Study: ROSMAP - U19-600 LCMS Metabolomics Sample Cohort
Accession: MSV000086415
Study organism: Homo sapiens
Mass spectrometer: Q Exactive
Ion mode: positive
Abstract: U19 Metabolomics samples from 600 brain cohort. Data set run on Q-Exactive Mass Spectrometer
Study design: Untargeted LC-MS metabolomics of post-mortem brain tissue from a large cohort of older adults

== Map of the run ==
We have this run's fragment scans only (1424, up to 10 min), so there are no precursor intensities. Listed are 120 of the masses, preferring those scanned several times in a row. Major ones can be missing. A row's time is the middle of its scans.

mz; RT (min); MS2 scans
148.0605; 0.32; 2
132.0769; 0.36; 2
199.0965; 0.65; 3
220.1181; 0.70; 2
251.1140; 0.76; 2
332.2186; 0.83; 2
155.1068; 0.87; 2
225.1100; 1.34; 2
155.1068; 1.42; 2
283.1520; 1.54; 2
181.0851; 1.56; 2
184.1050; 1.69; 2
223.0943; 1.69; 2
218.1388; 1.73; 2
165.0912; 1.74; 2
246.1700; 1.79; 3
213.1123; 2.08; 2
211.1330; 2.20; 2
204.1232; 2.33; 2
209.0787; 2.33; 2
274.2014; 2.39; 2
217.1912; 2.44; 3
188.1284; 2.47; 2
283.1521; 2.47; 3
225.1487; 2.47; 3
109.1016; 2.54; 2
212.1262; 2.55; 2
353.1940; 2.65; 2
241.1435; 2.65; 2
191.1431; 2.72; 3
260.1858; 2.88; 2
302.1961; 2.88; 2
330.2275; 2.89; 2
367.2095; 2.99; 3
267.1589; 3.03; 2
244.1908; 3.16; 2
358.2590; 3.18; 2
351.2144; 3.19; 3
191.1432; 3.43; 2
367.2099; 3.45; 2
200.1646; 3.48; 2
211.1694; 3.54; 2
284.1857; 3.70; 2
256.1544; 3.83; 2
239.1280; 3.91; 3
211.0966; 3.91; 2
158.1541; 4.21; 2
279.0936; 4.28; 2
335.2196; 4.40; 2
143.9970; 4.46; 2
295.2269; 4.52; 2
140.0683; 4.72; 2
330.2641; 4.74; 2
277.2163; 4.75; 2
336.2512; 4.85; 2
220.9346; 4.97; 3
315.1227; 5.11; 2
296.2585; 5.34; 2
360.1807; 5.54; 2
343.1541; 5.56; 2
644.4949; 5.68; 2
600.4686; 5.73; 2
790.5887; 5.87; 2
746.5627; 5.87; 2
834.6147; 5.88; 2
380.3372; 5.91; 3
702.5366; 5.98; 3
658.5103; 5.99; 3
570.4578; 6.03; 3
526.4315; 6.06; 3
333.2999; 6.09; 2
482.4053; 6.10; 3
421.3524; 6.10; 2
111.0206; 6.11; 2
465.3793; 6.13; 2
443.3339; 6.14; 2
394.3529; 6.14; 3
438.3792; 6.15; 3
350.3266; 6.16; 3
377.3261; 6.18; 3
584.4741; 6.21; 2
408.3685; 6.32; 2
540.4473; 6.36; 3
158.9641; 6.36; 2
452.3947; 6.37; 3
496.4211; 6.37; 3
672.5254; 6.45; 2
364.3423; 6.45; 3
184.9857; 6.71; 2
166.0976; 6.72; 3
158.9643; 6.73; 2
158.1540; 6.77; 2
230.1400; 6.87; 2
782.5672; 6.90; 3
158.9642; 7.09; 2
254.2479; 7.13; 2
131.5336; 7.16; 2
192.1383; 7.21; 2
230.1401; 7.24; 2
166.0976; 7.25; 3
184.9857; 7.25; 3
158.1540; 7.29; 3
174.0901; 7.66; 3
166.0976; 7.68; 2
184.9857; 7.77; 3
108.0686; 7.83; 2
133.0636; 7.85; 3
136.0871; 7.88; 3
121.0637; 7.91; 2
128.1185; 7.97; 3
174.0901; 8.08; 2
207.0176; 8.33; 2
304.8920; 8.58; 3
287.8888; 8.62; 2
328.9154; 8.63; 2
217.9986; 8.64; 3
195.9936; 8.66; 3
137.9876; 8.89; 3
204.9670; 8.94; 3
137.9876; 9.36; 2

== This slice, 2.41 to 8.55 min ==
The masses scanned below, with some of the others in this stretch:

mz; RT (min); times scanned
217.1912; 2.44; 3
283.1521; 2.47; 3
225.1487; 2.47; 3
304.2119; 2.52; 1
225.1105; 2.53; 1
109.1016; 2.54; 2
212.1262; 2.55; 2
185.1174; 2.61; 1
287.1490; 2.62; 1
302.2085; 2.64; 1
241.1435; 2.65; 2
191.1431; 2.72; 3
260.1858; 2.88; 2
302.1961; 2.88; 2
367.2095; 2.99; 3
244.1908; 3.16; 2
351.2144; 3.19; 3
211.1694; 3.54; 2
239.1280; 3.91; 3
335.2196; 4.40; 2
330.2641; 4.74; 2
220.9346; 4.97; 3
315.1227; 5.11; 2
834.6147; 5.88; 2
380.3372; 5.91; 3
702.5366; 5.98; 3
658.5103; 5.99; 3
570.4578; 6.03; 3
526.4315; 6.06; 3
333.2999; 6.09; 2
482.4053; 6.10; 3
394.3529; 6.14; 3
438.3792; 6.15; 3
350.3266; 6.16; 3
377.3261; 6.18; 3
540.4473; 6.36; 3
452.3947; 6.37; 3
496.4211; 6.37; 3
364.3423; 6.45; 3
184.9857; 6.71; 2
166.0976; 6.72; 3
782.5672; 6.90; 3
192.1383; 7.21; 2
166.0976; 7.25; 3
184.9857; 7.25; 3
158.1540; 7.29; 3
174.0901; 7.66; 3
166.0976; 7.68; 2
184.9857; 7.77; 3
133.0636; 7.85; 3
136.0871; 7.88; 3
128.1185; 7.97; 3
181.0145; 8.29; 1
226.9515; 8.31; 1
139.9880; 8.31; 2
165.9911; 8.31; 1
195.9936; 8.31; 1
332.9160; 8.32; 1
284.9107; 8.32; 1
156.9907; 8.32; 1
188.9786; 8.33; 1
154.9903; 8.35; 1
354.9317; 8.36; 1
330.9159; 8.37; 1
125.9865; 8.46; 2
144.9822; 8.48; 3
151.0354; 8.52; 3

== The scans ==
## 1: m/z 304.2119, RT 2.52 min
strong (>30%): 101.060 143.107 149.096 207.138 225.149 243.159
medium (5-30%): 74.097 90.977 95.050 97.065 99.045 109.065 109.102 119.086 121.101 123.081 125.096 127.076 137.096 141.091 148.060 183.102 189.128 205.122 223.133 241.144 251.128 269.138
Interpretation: Ion C15H30NO5+, likely [M+NH4]+ of C15H26O5; structure open. (p = 0.80).
Fragment ions:
95.050 C6H7O+
97.065 C6H9O+
99.045 C5H7O2+
101.060 C5H9O2+
109.065 C7H9O+
109.102 C8H13+ loss of C7H17NO5
119.086 C9H11+
121.101 C9H13+
123.081 C8H11O+
125.096 C8H13O+ loss of C7H17NO4
127.076 C7H11O2+ loss of C8H19NO3
137.096 C9H13O+
141.091 C8H13O2+ loss of C7H17NO3
143.107 C8H15O2+ loss of C7H15NO3
149.096 C10H13O+
189.128 C13H17O+
205.122 C13H17O2+
207.138 C13H19O2+
223.133 C13H19O3+
225.149 C13H21O3+
241.144 C13H21O4+
243.159 C13H23O4+ loss of C2H7NO

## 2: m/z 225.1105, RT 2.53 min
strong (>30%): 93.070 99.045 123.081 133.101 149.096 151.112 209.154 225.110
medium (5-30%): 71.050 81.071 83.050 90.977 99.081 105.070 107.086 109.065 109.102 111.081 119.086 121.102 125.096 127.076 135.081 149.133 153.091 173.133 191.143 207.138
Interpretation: Best ion formula, uncertain: C10H18NaO4+. This spectrum alone may not be enough to confirm it. (p = 0.53).
Fragment ions:
71.050 C4H7O+ loss of C6H11NaO3
81.071 C6H9+ loss of C4H9NaO4
83.050 C5H7O+ loss of C5H11NaO3
93.070 C7H9+
99.045 C5H7O2+ loss of C5H11NaO2
99.081 C6H11O+ loss of C4H7NaO3
105.070 C8H9+
107.086 C8H11+
109.065 C7H9O+
109.102 C8H13+ loss of C2H5NaO4
111.081 C7H11O+ loss of C3H7NaO3
119.086 C9H11+
121.102 C9H13+
123.081 C8H11O+
125.096 C8H13O+ loss of C2H5NaO3
127.076 C7H11O2+ loss of C3H7NaO2
133.101 C10H13+
135.081 C9H11O+
149.096 C10H13O+
151.112 C10H15O+
153.091 C9H13O2+
225.110 C10H18NaO4+ precursor

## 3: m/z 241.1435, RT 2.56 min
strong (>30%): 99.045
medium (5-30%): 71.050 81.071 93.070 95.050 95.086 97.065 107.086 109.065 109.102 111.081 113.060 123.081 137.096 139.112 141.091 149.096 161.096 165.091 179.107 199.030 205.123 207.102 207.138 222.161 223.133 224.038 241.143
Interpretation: Ion C13H21O4+, likely [M+H]+ of C13H20O4; structure open. (p = 0.81).
Fragment ions:
71.050 C4H7O+ loss of C9H14O3
81.071 C6H9+ loss of C7H12O4
93.070 C7H9+ loss of C6H12O4
95.050 C6H7O+ loss of C7H14O3
95.086 C7H11+ loss of C6H10O4
97.065 C6H9O+ loss of C7H12O3
99.045 C5H7O2+ loss of C8H14O2
107.086 C8H11+ loss of C5H10O4
109.065 C7H9O+ loss of C6H12O3
109.102 C8H13+ loss of C5H8O4
111.081 C7H11O+ loss of C6H10O3
113.060 C6H9O2+ loss of C7H12O2
123.081 C8H11O+ loss of C5H10O3
137.096 C9H13O+ loss of C4H8O3
139.112 C9H15O+ loss of C4H6O3
141.091 C8H13O2+ loss of C5H8O2
149.096 C10H13O+ loss of C3H8O3
161.096 C11H13O+
165.091 C10H13O2+ loss of C3H8O2
179.107 C11H15O2+ loss of C2H6O2
205.123 C13H17O2+ loss of 2 H2O
207.102 C12H15O3+
223.133 C13H19O3+ loss of H2O
241.143 C13H21O4+ precursor

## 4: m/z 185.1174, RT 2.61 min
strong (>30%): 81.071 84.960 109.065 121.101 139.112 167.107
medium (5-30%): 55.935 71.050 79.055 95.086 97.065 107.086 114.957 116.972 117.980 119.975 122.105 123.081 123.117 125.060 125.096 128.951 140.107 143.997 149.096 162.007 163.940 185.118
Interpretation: Ion C10H17O3+, likely [M+H]+ of C10H16O3; structure open. (p = 0.87).
Fragment ions:
71.050 C4H7O+ loss of C6H10O2
79.055 C6H7+ loss of C4H10O3
81.071 C6H9+ loss of C4H8O3
95.086 C7H11+ loss of C3H6O3
97.065 C6H9O+ loss of C4H8O2
107.086 C8H11+ loss of C2H6O3
109.065 C7H9O+ loss of C3H8O2
121.101 C9H13+ loss of CH2O2 + H2O
123.081 C8H11O+ loss of C2H6O2
123.117 C9H15+ loss of CH2O3
125.060 C7H9O2+ loss of C3H8O
125.096 C8H13O+ loss of C2H4O2
139.112 C9H15O+ loss of CH2O2
149.096 C10H13O+ loss of 2 H2O
167.107 C10H15O2+ loss of H2O
185.118 C10H17O3+ precursor

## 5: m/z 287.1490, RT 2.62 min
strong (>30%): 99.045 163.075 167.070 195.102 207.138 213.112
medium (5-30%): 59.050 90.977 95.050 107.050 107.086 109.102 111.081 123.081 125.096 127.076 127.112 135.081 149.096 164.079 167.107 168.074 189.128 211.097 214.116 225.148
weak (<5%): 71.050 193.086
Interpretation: Ion C14H23O6+, likely [M+H]+ of C14H22O6; structure open. (p = 0.82).
Fragment ions:
59.050 C3H7O+
71.050 C4H7O+
95.050 C6H7O+ loss of C8H16O5
99.045 C5H7O2+ loss of C9H16O4
107.050 C7H7O+ loss of C7H16O5
107.086 C8H11+ loss of C6H12O6
109.102 C8H13+ loss of C6H10O6
111.081 C7H11O+ loss of C7H12O5
123.081 C8H11O+ loss of C6H12O5
125.096 C8H13O+ loss of C6H10O5
127.076 C7H11O2+ loss of C7H12O4
127.112 C8H15O+ loss of C6H8O5
135.081 C9H11O+ loss of C5H12O5
149.096 C10H13O+ loss of C4H10O5
167.070 C9H11O3+ loss of C5H12O3
167.107 C10H15O2+ loss of C4H8O4
189.128 C13H17O+
193.086 C11H13O3+
195.102 C11H15O3+ loss of C3H8O3
207.138 C13H19O2+ loss of CH4O4
211.097 C11H15O4+ loss of C3H8O2
213.112 C11H17O4+ loss of C3H6O2
225.148 C13H21O3+ loss of CH2O3

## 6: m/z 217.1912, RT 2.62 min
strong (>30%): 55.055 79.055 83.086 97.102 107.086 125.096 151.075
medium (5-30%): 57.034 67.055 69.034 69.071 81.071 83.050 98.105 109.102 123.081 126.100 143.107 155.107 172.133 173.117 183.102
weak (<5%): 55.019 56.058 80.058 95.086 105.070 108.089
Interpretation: Best ion formula, uncertain: C11H25N2O2+. This ion alone may not settle the call. (p = 0.82).
Fragment ions:
55.019 C3H3O+
55.055 C4H7+ loss of C7H18N2O2
57.034 C3H5O+ loss of C8H20N2O
67.055 C5H7+
69.034 C4H5O+
69.071 C5H9+ loss of C6H16N2O2
79.055 C6H7+
81.071 C6H9+
83.050 C5H7O+
83.086 C6H11+ loss of C5H14N2O2
97.102 C7H13+ loss of C4H12N2O2
105.070 C8H9+
107.086 C8H11+
109.102 C8H13+
125.096 C8H13O+
143.107 C8H15O2+ loss of C3H10N2
172.133 C9H18NO2+ loss of C2H7N

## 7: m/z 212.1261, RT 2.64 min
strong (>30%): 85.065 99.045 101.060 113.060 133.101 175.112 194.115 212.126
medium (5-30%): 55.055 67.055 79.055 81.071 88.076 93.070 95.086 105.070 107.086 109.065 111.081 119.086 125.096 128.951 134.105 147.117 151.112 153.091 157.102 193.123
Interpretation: Tentative formulas, best first: C9H19NNaO3+, score 0.11. Losses from the precursor: H2O to 194.115. Small ions: 101.060 C5H9O2+, 88.076 C4H10NO+, 85.065 C5H9O+.

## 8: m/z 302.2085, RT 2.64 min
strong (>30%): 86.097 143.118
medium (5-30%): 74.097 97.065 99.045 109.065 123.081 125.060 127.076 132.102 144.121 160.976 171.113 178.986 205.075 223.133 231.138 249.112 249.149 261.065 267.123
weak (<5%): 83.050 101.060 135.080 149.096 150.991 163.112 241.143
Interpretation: Ion C14H28N3O4+, likely [M+H]+ of C14H27N3O4; structure open. A better scan would help confirm this. (p = 0.77).
Fragment ions:
74.097 C4H12N+
83.050 C5H7O+
86.097 C5H12N+
97.065 C6H9O+
99.045 C5H7O2+
101.060 C5H9O2+
109.065 C7H9O+ loss of C7H19N3O3
123.081 C8H11O+ loss of C6H17N3O3
125.060 C7H9O2+ loss of C7H19N3O2
127.076 C7H11O2+ loss of C7H17N3O2
132.102 C6H14NO2+ loss of C8H14N2O2
135.080 C9H11O+
143.118 C7H15N2O+ loss of C7H13NO3
149.096 C10H13O+
163.112 C11H15O+
171.113 C8H15N2O2+ loss of C6H13NO2
223.133 C13H19O3+
241.143 C13H21O4+ loss of CH7N3

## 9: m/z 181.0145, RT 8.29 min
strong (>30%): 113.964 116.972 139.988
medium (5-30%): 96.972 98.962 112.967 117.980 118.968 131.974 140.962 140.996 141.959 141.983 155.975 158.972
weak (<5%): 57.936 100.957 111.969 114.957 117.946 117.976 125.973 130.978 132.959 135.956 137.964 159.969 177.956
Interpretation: Reads as inorganic or metal-containing ion. (p = 0.80)

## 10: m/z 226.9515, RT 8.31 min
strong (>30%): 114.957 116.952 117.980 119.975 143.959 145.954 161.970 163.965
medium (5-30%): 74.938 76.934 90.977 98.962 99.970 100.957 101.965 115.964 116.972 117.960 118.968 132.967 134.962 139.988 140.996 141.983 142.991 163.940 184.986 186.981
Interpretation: Reads as salt cluster ion. (p = 0.80)

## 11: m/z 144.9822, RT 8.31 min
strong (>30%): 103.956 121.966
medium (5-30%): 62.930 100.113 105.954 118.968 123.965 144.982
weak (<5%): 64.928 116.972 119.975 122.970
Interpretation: Reads as inorganic or metal-containing ion. (p = 0.80)

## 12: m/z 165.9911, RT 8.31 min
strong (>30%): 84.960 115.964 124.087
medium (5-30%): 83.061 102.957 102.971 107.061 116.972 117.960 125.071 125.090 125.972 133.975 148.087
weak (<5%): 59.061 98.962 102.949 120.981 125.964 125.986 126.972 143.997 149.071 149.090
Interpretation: Reads as inorganic or metal-containing ion. A better scan would help confirm this. (p = 0.78)

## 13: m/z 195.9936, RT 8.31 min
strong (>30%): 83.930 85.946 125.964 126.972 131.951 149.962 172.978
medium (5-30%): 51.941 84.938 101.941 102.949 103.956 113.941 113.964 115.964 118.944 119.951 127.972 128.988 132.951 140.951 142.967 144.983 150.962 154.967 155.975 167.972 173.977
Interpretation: Reads as inorganic or metal-containing ion. (p = 0.80)

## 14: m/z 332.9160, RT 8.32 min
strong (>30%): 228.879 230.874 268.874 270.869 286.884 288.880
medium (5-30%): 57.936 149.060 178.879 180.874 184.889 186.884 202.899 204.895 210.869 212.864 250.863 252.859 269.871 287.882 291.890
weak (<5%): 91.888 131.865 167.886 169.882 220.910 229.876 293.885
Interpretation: Reads as inorganic or metal-containing ion. (p = 0.80)

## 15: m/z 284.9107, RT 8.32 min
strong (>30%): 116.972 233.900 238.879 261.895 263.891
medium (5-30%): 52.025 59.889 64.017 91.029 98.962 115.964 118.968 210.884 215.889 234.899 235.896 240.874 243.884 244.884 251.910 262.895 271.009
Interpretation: Reads as inorganic or metal-containing ion. (p = 0.80)

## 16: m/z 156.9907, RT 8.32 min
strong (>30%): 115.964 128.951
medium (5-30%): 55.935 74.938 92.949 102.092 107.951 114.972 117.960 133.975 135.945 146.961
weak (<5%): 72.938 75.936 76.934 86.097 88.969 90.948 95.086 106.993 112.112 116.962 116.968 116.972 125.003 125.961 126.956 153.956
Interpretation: Reads as inorganic or metal-containing ion. (p = 0.80)

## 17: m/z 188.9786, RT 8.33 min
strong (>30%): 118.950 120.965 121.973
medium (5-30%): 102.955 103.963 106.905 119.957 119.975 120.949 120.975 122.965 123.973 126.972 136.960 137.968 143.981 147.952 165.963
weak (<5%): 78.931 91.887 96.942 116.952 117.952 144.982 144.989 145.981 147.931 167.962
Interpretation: Reads as inorganic or metal-containing ion. (p = 0.80)

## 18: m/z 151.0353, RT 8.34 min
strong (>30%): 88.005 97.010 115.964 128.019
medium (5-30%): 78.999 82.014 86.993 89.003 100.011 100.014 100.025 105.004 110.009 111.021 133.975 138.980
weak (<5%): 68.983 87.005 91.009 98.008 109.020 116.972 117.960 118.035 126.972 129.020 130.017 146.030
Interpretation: Likely magnesium adduct ion: MgC5H7N2O2+. A better scan would help confirm this. (p = 0.77)

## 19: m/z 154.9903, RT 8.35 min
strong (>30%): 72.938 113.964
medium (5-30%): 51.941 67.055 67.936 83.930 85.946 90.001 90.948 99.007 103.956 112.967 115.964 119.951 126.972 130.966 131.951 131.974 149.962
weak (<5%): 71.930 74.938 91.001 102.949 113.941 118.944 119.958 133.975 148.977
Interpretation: Reads as inorganic or metal-containing ion. (p = 0.80)

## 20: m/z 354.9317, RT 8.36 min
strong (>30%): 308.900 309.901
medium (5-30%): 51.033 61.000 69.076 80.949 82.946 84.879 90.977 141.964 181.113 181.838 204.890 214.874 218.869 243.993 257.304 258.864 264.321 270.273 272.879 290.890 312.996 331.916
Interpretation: Reads as inorganic or metal-containing ion. (p = 0.80)

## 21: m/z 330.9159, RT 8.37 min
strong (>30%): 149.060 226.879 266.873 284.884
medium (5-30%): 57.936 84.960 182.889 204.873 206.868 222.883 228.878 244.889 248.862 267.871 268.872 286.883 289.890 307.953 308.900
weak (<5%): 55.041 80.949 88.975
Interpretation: Reads as inorganic or metal-containing ion. (p = 0.80)

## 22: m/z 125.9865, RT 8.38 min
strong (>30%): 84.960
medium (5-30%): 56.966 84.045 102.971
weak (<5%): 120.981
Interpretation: Likely calcium adduct ion: CaC3H4NO2+. (p = 0.65)

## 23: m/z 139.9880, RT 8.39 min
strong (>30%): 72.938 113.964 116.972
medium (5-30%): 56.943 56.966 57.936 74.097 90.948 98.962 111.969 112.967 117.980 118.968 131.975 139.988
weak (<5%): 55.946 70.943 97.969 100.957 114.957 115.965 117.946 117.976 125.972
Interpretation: Reads as inorganic or metal-containing ion. (p = 0.80)

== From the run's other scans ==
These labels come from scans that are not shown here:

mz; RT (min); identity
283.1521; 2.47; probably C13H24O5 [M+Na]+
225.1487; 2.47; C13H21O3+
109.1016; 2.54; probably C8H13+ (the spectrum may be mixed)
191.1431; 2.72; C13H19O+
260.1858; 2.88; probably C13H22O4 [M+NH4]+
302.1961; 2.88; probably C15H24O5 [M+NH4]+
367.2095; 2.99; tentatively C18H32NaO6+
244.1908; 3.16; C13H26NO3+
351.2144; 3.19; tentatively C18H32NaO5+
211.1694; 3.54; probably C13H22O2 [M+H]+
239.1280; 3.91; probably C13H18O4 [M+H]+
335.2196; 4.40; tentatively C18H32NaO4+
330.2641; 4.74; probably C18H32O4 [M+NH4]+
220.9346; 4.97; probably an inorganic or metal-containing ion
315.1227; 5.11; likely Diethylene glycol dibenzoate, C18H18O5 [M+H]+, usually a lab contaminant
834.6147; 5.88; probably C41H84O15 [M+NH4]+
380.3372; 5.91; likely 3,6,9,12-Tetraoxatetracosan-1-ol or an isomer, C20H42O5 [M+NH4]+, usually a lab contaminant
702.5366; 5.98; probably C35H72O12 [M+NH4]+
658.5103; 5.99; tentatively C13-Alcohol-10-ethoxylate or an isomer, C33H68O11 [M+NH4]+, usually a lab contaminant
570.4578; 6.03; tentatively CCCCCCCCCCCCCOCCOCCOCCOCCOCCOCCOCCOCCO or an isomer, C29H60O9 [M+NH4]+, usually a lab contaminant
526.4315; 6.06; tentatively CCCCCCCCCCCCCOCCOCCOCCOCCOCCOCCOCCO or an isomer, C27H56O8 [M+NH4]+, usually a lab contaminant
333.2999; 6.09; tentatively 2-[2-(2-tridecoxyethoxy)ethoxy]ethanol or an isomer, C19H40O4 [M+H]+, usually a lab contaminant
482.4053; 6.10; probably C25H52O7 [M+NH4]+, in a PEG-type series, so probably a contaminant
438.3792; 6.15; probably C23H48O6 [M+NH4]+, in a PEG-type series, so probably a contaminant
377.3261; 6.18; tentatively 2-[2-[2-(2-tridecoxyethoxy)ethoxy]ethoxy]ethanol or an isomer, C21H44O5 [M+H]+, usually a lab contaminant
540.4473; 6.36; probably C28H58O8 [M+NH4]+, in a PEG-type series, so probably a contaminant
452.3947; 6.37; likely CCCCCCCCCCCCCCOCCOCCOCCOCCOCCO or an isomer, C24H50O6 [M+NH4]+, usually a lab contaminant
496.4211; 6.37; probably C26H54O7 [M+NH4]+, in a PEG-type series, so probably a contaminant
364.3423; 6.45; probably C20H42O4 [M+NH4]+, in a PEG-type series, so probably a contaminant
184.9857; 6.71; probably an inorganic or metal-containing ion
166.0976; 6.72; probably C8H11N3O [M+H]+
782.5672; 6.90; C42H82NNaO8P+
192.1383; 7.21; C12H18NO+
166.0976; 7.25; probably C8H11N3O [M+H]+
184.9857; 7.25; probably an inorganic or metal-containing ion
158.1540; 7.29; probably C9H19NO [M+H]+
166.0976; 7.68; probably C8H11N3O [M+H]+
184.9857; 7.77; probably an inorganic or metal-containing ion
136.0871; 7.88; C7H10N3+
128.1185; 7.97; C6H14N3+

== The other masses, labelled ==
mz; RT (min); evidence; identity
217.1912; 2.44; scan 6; tentatively C11H25N2O2+
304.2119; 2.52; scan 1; probably C15H26O5 [M+NH4]+
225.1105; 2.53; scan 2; tentatively C10H18NaO4+
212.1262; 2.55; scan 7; no label
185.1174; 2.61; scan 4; probably C10H16O3 [M+H]+
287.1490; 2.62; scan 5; probably C14H22O6 [M+H]+
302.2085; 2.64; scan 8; probably C14H27N3O4 [M+H]+
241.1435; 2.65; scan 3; probably C13H20O4 [M+H]+
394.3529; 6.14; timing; probably [M+NH4]+ of the molecule that gives 377.3261 (C21H44O5), usually a lab contaminant
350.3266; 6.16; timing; probably [M+NH4]+ of the molecule that gives 333.2999 (tentatively 2-[2-(2-tridecoxyethoxy)ethoxy]ethanol or an isomer), usually a lab contaminant
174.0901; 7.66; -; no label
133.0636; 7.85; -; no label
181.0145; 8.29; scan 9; probably an inorganic or metal-containing ion
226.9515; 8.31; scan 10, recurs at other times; probably a salt cluster ion (perhaps background, or a peak's tail)
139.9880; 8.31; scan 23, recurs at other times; probably an inorganic or metal-containing ion (perhaps background, or a peak's tail)
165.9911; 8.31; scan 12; probably an inorganic or metal-containing ion
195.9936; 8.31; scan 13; probably an inorganic or metal-containing ion
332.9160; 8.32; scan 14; probably an inorganic or metal-containing ion
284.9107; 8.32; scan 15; probably an inorganic or metal-containing ion
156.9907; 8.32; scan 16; probably an inorganic or metal-containing ion
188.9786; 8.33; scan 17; probably an inorganic or metal-containing ion
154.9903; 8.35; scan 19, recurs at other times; probably an inorganic or metal-containing ion (perhaps background, or a peak's tail)
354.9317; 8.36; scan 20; probably an inorganic or metal-containing ion
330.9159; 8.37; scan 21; probably an inorganic or metal-containing ion
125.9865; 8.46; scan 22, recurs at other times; probably a calcium adduct ion (perhaps background, or a peak's tail)
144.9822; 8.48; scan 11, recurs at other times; probably an inorganic or metal-containing ion (perhaps background, or a peak's tail)
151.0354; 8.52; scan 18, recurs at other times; probably a magnesium adduct ion (perhaps background, or a peak's tail)

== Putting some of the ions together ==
- At 6.09 min, 2 masses probably come from one molecule, tentatively 2-[2-(2-tridecoxyethoxy)ethoxy]ethanol or an isomer (C19H40O4), usually a lab contaminant: 333.2999 [M+H]+ and 350.3266 [M+NH4]+.
- At 6.18 min, 2 masses probably come from one molecule, tentatively 2-[2-[2-(2-tridecoxyethoxy)ethoxy]ethoxy]ethanol or an isomer (C21H44O5), usually a lab contaminant: 377.3261 [M+H]+ and 394.3529 [M+NH4]+.